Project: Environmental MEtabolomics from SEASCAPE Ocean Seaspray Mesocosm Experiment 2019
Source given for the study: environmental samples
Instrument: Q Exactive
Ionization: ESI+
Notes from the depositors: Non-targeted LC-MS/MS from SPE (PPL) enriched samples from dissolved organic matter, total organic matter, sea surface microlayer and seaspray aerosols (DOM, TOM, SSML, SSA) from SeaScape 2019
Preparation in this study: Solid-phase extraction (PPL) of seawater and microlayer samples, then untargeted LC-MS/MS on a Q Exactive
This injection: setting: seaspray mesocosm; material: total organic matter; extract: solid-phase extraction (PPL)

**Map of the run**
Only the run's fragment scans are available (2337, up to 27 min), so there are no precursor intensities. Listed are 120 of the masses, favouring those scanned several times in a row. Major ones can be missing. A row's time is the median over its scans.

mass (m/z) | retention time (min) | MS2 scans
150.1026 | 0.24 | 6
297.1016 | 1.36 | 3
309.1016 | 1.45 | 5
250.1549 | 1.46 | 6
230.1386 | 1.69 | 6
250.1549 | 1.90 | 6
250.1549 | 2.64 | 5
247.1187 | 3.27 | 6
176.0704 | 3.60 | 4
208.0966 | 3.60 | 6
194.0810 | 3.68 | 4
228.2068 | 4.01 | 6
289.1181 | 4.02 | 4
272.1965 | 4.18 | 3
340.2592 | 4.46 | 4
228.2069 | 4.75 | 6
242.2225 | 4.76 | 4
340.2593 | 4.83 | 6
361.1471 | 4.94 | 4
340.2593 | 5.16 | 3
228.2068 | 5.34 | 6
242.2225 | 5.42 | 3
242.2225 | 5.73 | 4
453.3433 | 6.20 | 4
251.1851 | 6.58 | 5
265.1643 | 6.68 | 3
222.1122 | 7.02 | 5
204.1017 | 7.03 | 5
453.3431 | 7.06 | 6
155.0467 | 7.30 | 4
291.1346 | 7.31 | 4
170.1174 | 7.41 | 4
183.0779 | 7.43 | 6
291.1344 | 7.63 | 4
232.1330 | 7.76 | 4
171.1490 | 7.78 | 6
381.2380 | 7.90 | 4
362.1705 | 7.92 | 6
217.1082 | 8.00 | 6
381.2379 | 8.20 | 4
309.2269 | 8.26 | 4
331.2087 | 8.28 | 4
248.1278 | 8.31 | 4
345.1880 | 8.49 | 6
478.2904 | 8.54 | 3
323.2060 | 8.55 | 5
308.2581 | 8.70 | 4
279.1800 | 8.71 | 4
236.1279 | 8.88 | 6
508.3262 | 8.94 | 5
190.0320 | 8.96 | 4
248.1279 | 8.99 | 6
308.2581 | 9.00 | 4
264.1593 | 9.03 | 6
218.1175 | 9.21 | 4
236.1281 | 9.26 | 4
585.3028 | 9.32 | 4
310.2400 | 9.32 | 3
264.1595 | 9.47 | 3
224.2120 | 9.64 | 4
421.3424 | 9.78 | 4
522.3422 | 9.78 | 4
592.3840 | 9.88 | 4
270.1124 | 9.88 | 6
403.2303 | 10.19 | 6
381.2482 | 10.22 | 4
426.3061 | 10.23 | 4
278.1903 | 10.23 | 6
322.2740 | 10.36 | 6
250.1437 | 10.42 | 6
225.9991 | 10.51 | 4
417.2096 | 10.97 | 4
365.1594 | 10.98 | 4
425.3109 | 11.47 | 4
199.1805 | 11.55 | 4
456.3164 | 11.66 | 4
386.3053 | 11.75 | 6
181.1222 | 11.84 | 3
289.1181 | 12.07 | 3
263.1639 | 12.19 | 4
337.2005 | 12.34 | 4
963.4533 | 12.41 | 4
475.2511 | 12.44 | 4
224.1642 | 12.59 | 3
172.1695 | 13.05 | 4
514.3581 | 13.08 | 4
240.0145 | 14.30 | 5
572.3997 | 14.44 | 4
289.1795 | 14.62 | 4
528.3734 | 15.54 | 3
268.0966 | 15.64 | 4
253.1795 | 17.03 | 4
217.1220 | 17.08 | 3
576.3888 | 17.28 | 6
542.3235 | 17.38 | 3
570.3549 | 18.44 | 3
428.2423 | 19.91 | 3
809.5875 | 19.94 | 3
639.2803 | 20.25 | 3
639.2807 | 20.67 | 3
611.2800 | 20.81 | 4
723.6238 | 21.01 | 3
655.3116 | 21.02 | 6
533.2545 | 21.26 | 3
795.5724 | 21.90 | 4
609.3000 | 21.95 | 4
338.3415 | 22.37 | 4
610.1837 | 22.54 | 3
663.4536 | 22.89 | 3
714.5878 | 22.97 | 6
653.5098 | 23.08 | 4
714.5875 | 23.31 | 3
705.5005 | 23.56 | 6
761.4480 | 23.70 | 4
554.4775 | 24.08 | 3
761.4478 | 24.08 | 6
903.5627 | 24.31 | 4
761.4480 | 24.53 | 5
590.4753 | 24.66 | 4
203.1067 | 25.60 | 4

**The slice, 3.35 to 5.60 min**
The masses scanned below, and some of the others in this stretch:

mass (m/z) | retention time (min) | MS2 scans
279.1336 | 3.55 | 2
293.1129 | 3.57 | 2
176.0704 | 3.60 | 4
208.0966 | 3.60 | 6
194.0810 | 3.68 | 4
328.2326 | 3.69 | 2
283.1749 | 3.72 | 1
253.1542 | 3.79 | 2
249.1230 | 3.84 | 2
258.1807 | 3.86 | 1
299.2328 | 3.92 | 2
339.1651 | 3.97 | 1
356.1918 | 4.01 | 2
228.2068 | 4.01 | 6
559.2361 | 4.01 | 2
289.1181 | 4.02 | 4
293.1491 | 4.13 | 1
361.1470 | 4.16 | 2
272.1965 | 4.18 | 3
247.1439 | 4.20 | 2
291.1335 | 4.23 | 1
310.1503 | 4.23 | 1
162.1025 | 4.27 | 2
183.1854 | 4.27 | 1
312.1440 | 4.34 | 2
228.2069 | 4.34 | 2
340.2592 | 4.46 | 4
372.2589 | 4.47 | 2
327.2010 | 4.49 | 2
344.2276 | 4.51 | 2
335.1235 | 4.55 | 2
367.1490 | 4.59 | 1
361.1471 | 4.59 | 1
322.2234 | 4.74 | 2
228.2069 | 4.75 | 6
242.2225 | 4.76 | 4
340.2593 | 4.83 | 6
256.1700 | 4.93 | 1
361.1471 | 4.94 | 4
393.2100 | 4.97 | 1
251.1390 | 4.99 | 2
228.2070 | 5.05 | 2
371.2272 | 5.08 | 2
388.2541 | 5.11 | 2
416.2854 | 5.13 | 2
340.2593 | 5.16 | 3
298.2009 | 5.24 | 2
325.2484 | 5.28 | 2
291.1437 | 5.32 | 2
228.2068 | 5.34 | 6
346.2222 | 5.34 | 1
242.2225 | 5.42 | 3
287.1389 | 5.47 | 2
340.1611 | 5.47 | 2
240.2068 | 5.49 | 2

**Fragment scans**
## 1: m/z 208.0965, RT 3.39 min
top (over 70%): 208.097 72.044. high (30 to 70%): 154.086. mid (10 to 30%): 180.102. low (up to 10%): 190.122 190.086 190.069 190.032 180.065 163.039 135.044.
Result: Ion formula C11H14NO3+; adduct and structure open. Confidence 1.00.
Peak formulas, by exact mass: 72.044 = C3H6NO+ | 154.086 = C8H12NO2+ loss of C3H2O | 180.102 = C10H14NO2+ loss of CO | 208.097 = precursor

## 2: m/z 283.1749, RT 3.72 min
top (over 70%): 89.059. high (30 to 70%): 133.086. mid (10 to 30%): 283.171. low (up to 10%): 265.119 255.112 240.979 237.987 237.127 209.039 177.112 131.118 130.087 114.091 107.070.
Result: C12H26O7, [M+H]+: Hexaethylene glycol or an isomer (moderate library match). OCCOCCOCCOCCOCCOCCO.
Peak formulas, by exact mass: 89.059 = C4H9O2+ | 133.086 = C6H13O3+ | 177.112 = C8H17O4+

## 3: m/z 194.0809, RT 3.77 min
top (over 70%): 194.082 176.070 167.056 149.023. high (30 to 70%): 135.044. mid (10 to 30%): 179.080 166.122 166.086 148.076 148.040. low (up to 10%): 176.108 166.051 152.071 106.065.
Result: Likely formula C10H11NO3 ([M+H]+, ion C10H12NO3+). Confidence 0.86.
Peak formulas, by exact mass: 106.065 = C7H8N+ loss of C3H4O3 | 135.044 = C8H7O2+ loss of C2H5NO | 148.040 = C8H6NO2+ loss of C2H6O | 148.076 = C9H10NO+ loss of CH2O2 | 149.023 = C8H5O3+ loss of C2H7N | 152.071 = C8H10NO2+ loss of C2H2O | 166.051 = C8H8NO3+ loss of C2H4 | 166.086 = C9H12NO2+ loss of CO | 176.070 = C10H10NO2+ loss of H2O | 194.082 = precursor

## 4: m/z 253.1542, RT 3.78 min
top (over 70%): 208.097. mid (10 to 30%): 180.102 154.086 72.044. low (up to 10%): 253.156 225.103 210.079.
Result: Likely formula C13H20N2O3 ([M+H]+, ion C13H21N2O3+). Confidence 0.76.
Peak formulas, by exact mass: 72.044 = C3H6NO+ | 154.086 = C8H12NO2+ loss of C5H9NO | 180.102 = C10H14NO2+ loss of C3H7NO | 208.097 = C11H14NO3+ loss of C2H7N | 253.156 = precursor
Ranked candidates for C13H20N2O3 [M+H]+: COc1ccc(OC(=O)N(C)C)c(CN(C)C)c1, p=0.06 | COc1ccc(CN(C)C)c(OC(=O)N(C)C)c1, p=0.04 | other, p=0.90

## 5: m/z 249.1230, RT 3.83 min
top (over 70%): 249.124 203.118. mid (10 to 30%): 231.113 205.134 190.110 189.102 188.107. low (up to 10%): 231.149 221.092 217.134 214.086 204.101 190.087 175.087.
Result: Likely formula C13H16N2O3 ([M+H]+, ion C13H17N2O3+). Confidence 0.70.
Peak formulas, by exact mass: 188.107 = C12H14NO+ loss of CH3NO2 | 189.102 = C11H13N2O+ loss of C2H4O2 | 190.087 = C11H12NO2+ loss of C2H5NO | 190.110 = C11H14N2O+• | 203.118 = C12H15N2O+ loss of CH2O2 | 204.101 = C12H14NO2+ loss of CH3NO | 205.134 = C12H17N2O+ loss of CO2 | 214.086 = C13H12NO2+ loss of H2O + NH3 | 221.092 = C11H13N2O3+ loss of C2H4 | 231.113 = C13H15N2O2+ loss of H2O | 249.124 = precursor

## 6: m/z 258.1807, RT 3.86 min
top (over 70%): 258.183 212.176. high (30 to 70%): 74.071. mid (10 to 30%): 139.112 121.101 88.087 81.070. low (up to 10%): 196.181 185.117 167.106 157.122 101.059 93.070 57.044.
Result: Likely formula C12H23N3O3 ([M+H]+, ion C12H24N3O3+). Confidence 0.72.
Peak formulas, by exact mass: 81.070 = C6H9+ | 88.087 = C3H10N3+ | 93.070 = C7H9+ | 101.059 = C5H9O2+ | 121.101 = C9H13+ | 139.112 = C9H15O+ | 157.122 = C9H17O2+ | 196.181 = C11H22N3+ loss of CH2O3 | 212.176 = C11H22N3O+ loss of CH2O2 | 258.183 = precursor

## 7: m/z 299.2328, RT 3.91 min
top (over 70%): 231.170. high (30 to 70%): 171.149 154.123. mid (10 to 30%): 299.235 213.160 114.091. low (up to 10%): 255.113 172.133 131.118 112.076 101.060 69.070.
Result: Likely formula C16H30N2O3 ([M+H]+, ion C16H31N2O3+). Confidence 0.73.
Peak formulas, by exact mass: 69.070 = C5H9+ | 114.091 = C6H12NO+ | 154.123 = C9H16NO+ | 171.149 = C9H19N2O+ | 172.133 = C9H18NO2+ | 213.160 = C11H21N2O2+ loss of C5H10O | 231.170 = C11H23N2O3+ loss of C5H8 | 299.235 = precursor

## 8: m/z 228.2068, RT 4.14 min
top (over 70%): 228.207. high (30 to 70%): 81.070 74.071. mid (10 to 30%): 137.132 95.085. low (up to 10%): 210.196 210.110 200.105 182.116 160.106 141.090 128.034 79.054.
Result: Likely formula C12H25N3O ([M+H]+, ion C12H26N3O+). Confidence 0.88.
Peak formulas, by exact mass: 81.070 = C6H9+ | 95.085 = C7H11+ | 137.132 = C10H17+ loss of C2H9N3O | 210.196 = C12H24N3+ loss of H2O | 228.207 = precursor

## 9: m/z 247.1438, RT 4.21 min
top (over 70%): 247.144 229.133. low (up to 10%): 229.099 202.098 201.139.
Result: Ion formula C14H19N2O2+; adduct and structure open. Confidence 1.00.
Peak formulas, by exact mass: 201.139 = C13H17N2+ loss of CH2O2 | 229.133 = C14H17N2O+ loss of H2O | 247.144 = precursor

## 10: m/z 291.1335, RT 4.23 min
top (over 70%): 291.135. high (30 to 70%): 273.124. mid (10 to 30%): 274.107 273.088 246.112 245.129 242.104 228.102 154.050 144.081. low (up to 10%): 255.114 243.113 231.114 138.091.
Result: Likely formula C15H18N2O4 ([M+H]+, ion C15H19N2O4+). Confidence 0.77.
Peak formulas, by exact mass: 138.091 = C8H12NO+ | 144.081 = C10H10N+ | 154.050 = C7H8NO3+ | 228.102 = C14H14NO2+ loss of CH5NO2 | 231.114 = C13H15N2O2+ loss of C2H4O2 | 242.104 = C14H14N2O2+• | 243.113 = C14H15N2O2+ loss of CH4O2 | 245.129 = C14H17N2O2+ loss of CH2O2 | 246.112 = C14H16NO3+ loss of CH3NO | 273.124 = C15H17N2O3+ loss of H2O | 274.107 = C15H16NO4+ loss of NH3 | 291.135 = precursor

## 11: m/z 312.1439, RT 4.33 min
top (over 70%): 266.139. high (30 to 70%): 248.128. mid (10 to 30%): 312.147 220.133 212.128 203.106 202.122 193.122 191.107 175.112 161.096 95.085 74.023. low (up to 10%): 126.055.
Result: Putatively 3-Pyrrolidineacetic acid, 2-carboxy-4-[(1Z,3E,5R)-5-carboxy-1-methyl-1,3-hexadien-1-yl]-, (2S,3S,4S)- (C15H21NO6, [M+H]+): CC(=CC=CC(C)C(=O)O)C1CNC(C(=O)O)C1CC(=O)O.
Peak formulas, by exact mass: 74.023 = C2H4NO2+ | 95.085 = C7H11+ | 126.055 = C6H8NO2+ | 161.096 = C11H13O+ | 175.112 = C12H15O+ | 191.107 = C12H15O2+ | 193.122 = C12H17O2+ | 202.122 = C13H16NO+ | 203.106 = C13H15O2+ | 220.133 = C13H18NO2+ loss of C2H4O4 | 248.128 = C14H18NO3+ loss of CH2O2 + H2O | 266.139 = C14H20NO4+ loss of CH2O2 | 312.147 = precursor

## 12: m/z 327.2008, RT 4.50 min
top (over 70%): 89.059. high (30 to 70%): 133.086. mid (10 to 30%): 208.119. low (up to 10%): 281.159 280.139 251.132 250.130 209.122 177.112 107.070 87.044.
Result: [M+H]+ of C14H30O8, probably heptaethylene glycol, OCCOCCOCCOCCOCCOCCOCCO. Confidence 0.90.
Peak formulas, by exact mass: 89.059 = C4H9O2+ (piece *CCOCCO) | 107.070 = C4H11O3+ (piece *OCCOCCO) | 133.086 = C6H13O3+ (piece *CCOCCOCCO) | 177.112 = C8H17O4+ (piece *CCOCCOCCOCCO) | 281.159 = C12H25O7+ loss of C2H6O
Ranked candidates for C14H30O8 [M+H]+: heptaethylene glycol, OCCOCCOCCOCCOCCOCCOCCO, p=0.90 | other, p=0.10

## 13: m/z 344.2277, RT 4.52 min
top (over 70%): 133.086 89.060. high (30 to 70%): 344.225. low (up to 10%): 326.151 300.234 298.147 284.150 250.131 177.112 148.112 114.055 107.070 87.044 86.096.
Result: Elutes with scan 12, and the two masses fit one molecule, C14H30O8, as [M+H]+ there and [M+NH4]+ here. heptaethylene glycol, OCCOCCOCCOCCOCCOCCOCCO; C14H30O8, [M+NH4]+. No standard was run. Confidence 0.93.
Peak formulas, by exact mass: 87.044 = C4H7O2+ | 89.060 = C4H9O2+ (piece *CCOCCO) | 107.070 = C4H11O3+ (piece *OCCOCCO) | 133.086 = C6H13O3+ (piece *CCOCCOCCO) | 177.112 = C8H17O4+ (piece *CCOCCOCCOCCO) | 344.225 = precursor
Ranked candidates for C14H30O8 [M+NH4]+: heptaethylene glycol, OCCOCCOCCOCCOCCOCCOCCO, p=0.93 | other, p=0.07

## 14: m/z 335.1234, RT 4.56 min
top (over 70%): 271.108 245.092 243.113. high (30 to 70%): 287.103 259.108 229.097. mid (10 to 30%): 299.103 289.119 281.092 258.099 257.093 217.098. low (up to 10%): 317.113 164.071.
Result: Likely formula C16H18N2O6 ([M+H]+, ion C16H19N2O6+). Confidence 0.83.
Peak formulas, by exact mass: 164.071 = C9H10NO2+ | 217.098 = C12H13N2O2+ | 229.097 = C13H13N2O2+ | 243.113 = C14H15N2O2+ loss of C2H4O4 | 245.092 = C13H13N2O3+ loss of C3H6O3 | 257.093 = C14H13N2O3+ loss of C2H6O3 | 258.099 = C14H14N2O3+• | 259.108 = C14H15N2O3+ loss of C2H4O3 | 271.108 = C15H15N2O3+ loss of CH2O2 + H2O | 281.092 = C16H13N2O3+ loss of 3 H2O | 287.103 = C15H15N2O4+ loss of CH4O2 | 289.119 = C15H17N2O4+ loss of CH2O2 | 299.103 = C16H15N2O4+ loss of 2 H2O | 317.113 = C16H17N2O5+ loss of H2O

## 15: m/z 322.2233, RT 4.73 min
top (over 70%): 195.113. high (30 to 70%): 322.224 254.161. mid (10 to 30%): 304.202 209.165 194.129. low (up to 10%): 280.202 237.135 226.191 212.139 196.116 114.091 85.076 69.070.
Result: Best ion formula, uncertain: C16H28N5O2+. Confidence 0.51.
Peak formulas, by exact mass: 114.091 = C6H12NO+ | 194.129 = C10H16N3O+ | 195.113 = C10H15N2O2+ | 209.165 = C12H21N2O+ | 212.139 = C10H18N3O2+ | 226.191 = C12H24N3O+ loss of C4H4N2O | 237.135 = C11H17N4O2+ loss of C5H11N | 254.161 = C11H20N5O2+ loss of C5H8 | 322.224 = precursor

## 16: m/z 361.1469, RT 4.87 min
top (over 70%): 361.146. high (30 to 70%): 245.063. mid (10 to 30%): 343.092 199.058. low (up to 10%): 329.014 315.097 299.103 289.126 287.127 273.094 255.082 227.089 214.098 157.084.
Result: Likely formula C14H26O9 ([M+Na]+, ion C14H26NaO9+). Confidence 0.84.
Peak formulas, by exact mass: 157.084 = C6H14NaO3+ | 199.058 = C7H12NaO5+ | 227.089 = C9H16NaO5+ | 245.063 = C8H14NaO7+ | 273.094 = C10H18NaO7+ loss of C4H8O2 | 289.126 = C11H22NaO7+ loss of C3H4O2 | 361.146 = precursor

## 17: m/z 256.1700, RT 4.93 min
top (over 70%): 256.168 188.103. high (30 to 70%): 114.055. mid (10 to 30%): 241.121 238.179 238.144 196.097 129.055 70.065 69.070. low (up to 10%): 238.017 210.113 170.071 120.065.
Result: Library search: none. Formula: undetermined. By mass alone: 70.065 C4H8N+, 69.070 C5H9+.

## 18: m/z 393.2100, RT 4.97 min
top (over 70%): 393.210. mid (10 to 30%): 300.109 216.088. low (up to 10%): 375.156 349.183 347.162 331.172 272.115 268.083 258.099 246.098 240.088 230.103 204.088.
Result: Best ion formula, uncertain: C16H34NaO9+. A better scan would help confirm this.

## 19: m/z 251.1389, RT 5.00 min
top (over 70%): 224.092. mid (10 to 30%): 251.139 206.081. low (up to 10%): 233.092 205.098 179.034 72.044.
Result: Probably not a sample metabolite as such: calcium adduct ion, CaC7H23N4O3+. Confidence 0.57.

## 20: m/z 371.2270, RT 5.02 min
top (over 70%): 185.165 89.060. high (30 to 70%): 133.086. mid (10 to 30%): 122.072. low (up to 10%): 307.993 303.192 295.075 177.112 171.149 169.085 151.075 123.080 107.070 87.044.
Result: Best ion formula, uncertain: C16H35O9+. Confidence 0.81.
Peak formulas, by exact mass: 87.044 = C4H7O2+ | 89.060 = C4H9O2+ | 107.070 = C4H11O3+ | 122.072 = C8H10O+• | 123.080 = C8H11O+ | 133.086 = C6H13O3+ | 151.075 = C9H11O2+ | 169.085 = C9H13O3+ | 177.112 = C8H17O4+

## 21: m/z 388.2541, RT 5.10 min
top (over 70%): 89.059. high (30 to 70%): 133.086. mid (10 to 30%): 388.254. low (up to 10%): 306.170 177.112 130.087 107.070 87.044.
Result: Octaethylene glycol, OCCOCCOCCOCCOCCOCCOCCOCCO; C16H34O9, [M+NH4]+. No standard was run. Confidence 0.91. Class: Organooxygen compounds.
Peak formulas, by exact mass: 89.059 = C4H9O2+ (piece *CCOCCO) | 107.070 = C4H11O3+ (piece *OCCOCCO) | 133.086 = C6H13O3+ (piece *CCOCCOCCO) | 177.112 = C8H17O4+ (piece *CCOCCOCCOCCO) | 388.254 = precursor
Ranked candidates for C16H34O9 [M+NH4]+: Octaethylene glycol, OCCOCCOCCOCCOCCOCCOCCOCCO, p=0.91 | other, p=0.09

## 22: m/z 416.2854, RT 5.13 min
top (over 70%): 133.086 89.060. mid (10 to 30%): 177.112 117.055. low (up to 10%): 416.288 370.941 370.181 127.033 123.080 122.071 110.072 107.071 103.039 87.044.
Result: Likely formula C18H38O9 ([M+NH4]+, ion C18H42NO9+). Confidence 0.78.
Peak formulas, by exact mass: 87.044 = C4H7O2+ | 89.060 = C4H9O2+ | 103.039 = C4H7O3+ | 107.071 = C4H11O3+ | 117.055 = C5H9O3+ | 123.080 = C8H11O+ | 133.086 = C6H13O3+ | 177.112 = C8H17O4+ | 416.288 = precursor
Ranked candidates for C18H38O9 [M+NH4]+: 3,6,9,12,15,18,21,24-octaoxahexacosan-1-ol, CCOCCOCCOCCOCCOCCOCCOCCOCCO, p=0.41 | other, p=0.59

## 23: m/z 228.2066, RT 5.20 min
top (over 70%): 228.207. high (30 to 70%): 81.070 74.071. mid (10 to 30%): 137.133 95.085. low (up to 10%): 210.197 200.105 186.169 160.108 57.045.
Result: Likely formula C12H25N3O ([M+H]+, ion C12H26N3O+). Confidence 0.89.
Peak formulas, by exact mass: 57.045 = C2H5N2+ | 81.070 = C6H9+ | 95.085 = C7H11+ | 137.133 = C10H17+ loss of C2H9N3O | 210.197 = C12H24N3+ loss of H2O | 228.207 = precursor

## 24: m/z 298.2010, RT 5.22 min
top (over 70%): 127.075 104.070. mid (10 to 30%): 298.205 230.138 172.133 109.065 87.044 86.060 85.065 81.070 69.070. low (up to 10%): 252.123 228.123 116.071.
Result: Ion formula C16H28NO4+; adduct and structure open. Confidence 0.99.
Peak formulas, by exact mass: 69.070 = C5H9+ | 81.070 = C6H9+ | 85.065 = C5H9O+ | 86.060 = C4H8NO+ | 87.044 = C4H7O2+ | 104.070 = C4H10NO2+ | 109.065 = C7H9O+ | 116.071 = C5H10NO2+ | 127.075 = C7H11O2+ | 172.133 = C9H18NO2+ | 228.123 = C11H18NO4+ loss of C5H10 | 230.138 = C11H20NO4+ loss of C5H8

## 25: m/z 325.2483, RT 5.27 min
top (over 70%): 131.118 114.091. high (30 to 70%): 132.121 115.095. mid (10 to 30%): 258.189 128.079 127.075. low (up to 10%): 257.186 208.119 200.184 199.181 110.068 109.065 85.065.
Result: Likely formula C18H32N2O3 ([M+H]+, ion C18H33N2O3+). Confidence 0.88.
Peak formulas, by exact mass: 85.065 = C5H9O+ | 109.065 = C7H9O+ | 114.091 = C6H12NO+ | 127.075 = C7H11O2+ | 131.118 = C6H15N2O+ | 199.181 = C11H23N2O+ | 257.186 = C13H25N2O3+ loss of C5H8

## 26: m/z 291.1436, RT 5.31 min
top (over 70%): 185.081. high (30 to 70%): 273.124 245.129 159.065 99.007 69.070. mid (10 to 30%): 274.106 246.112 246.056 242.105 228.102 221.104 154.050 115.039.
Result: Best ion formula, uncertain: C13H23O7+. Confidence 0.65.
Peak formulas, by exact mass: 69.070 = C5H9+ | 99.007 = C4H3O3+ | 115.039 = C5H7O3+ | 159.065 = C7H11O4+ | 185.081 = C9H13O4+
Ranked candidates for C13H22O7 [M+H]+: 15-ethyl-1,4,7,10,13-pentaoxacyclohexadecane-14,16-dione, CCC1C(=O)OCCOCCOCCOCCOC1=O, p=0.34 | other, p=0.66

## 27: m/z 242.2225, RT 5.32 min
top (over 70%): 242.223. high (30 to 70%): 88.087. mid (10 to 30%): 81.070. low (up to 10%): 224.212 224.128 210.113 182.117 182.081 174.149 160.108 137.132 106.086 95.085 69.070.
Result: Best ion formula, uncertain: C13H28N3O+. Confidence 0.78.
Peak formulas, by exact mass: 69.070 = C5H9+ | 81.070 = C6H9+ | 88.087 = C3H10N3+ | 95.085 = C7H11+ | 137.132 = C10H17+ | 224.212 = C13H26N3+ loss of H2O | 242.223 = precursor

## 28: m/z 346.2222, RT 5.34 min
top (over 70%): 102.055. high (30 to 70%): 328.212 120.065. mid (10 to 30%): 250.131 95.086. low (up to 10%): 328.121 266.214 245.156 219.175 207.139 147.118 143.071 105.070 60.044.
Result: Likely formula C17H31NO6 ([M+H]+, ion C17H32NO6+). Confidence 0.75.
Peak formulas, by exact mass: 60.044 = C2H6NO+ | 95.086 = C7H11+ | 102.055 = C4H8NO2+ | 105.070 = C8H9+ | 120.065 = C4H10NO3+ | 143.071 = C7H11O3+ | 147.118 = C11H15+ | 219.175 = C15H23O+ | 328.212 = C17H30NO5+ loss of H2O

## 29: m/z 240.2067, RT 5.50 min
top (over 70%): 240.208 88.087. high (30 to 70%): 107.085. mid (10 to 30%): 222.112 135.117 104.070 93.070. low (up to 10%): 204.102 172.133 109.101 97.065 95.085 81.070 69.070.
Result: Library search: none. Formula candidates: C13H26N3O+, score 0.39. By mass alone: 135.117 C10H15+, 109.101 C8H13+, 107.085 C8H11+, 97.065 C6H9O+, 93.070 C7H9+, 88.087 C3H10N3+, 69.070 C5H9+.

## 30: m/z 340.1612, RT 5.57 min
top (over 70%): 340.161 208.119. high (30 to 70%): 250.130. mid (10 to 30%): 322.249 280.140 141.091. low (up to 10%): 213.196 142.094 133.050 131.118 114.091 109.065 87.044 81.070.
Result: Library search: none. Formula: undetermined. Precursor loses C2H4O2 to 280.140, C5H8O4 to 208.119. By mass alone: 141.091 C8H13O2+, 133.050 C5H9O4+, 114.091 C6H12NO+, 109.065 C7H9O+, 87.044 C4H7O2+.

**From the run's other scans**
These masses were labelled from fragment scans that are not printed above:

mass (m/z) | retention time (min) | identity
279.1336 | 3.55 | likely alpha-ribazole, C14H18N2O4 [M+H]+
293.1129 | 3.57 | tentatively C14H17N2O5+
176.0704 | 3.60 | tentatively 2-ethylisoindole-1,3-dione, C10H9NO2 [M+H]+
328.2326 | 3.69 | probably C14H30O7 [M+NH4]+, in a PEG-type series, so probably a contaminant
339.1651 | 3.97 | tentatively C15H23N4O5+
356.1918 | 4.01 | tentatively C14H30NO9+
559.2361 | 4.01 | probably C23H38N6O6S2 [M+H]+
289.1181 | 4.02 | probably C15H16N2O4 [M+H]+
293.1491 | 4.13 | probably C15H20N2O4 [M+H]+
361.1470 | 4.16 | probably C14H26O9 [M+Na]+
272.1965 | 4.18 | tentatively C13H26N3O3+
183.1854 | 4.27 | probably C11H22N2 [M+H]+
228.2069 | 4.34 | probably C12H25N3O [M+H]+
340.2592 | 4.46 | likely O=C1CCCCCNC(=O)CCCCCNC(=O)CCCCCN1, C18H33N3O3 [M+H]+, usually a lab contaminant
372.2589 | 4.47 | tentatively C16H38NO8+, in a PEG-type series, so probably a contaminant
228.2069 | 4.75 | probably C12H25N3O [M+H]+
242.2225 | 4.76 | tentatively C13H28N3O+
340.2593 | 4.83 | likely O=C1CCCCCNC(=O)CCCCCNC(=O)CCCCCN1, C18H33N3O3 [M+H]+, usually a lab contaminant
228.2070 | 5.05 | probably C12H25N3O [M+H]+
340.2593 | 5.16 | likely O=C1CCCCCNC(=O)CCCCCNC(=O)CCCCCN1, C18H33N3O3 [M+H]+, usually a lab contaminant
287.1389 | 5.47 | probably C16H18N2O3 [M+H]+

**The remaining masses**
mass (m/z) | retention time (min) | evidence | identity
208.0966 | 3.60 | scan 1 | C11H14NO3+
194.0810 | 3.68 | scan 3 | probably C10H11NO3 [M+H]+
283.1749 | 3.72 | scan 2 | tentatively Hexaethylene glycol or an isomer, C12H26O7 [M+H]+, usually a lab contaminant
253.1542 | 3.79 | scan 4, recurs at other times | probably C13H20N2O3 [M+H]+ (perhaps background, or a peak's tail)
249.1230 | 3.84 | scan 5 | probably C13H16N2O3 [M+H]+
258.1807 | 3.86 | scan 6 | probably C12H23N3O3 [M+H]+
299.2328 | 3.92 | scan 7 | probably C16H30N2O3 [M+H]+
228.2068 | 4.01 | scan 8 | probably C12H25N3O [M+H]+
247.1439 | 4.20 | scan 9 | C14H19N2O2+
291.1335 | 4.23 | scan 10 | probably C15H18N2O4 [M+H]+
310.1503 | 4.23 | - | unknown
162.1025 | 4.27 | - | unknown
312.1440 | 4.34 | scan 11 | putatively 3-Pyrrolidineacetic acid, 2-carboxy-4-[(1Z,3E,5R)-5-carboxy-1-methyl-1,3-hexadien-1-yl]-, (2S,3S,4S)-, C15H21NO6 [M+H]+
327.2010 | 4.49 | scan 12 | likely heptaethylene glycol, C14H30O8 [M+H]+, usually a lab contaminant
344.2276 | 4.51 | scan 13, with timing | probably [M+NH4]+ of the molecule that gives 327.2010 (likely heptaethylene glycol), usually a lab contaminant
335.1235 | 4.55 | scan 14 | probably C16H18N2O6 [M+H]+
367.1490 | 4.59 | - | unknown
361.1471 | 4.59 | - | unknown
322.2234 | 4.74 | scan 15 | tentatively C16H28N5O2+
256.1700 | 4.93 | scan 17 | unknown
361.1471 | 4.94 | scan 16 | probably C14H26O9 [M+Na]+
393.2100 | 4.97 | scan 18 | tentatively C16H34NaO9+
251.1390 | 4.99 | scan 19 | probably a calcium adduct ion
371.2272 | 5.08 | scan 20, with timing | probably [M+H]+ of the molecule that gives 388.2541 (Octaethylene glycol), usually a lab contaminant
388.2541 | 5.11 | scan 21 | Octaethylene glycol, C16H34O9 [M+NH4]+, usually a lab contaminant
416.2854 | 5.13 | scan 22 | probably C18H38O9 [M+NH4]+, in a PEG-type series, so probably a contaminant
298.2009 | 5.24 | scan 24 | C16H28NO4+
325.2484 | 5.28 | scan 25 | probably C18H32N2O3 [M+H]+
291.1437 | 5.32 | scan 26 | tentatively C13H23O7+
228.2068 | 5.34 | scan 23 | probably C12H25N3O [M+H]+
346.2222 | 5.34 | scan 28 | probably C17H31NO6 [M+H]+
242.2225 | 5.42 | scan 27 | tentatively C13H28N3O+
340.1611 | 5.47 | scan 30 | unknown
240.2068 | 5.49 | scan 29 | unknown

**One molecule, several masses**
- At 4.49 min, 2 masses probably come from one molecule, likely heptaethylene glycol (C14H30O8), usually a lab contaminant: 327.2010 [M+H]+ and 344.2276 [M+NH4]+.
- At 5.11 min, 2 masses probably come from one molecule, Octaethylene glycol (C16H34O9), usually a lab contaminant: 388.2541 [M+NH4]+ and 371.2272 [M+H]+.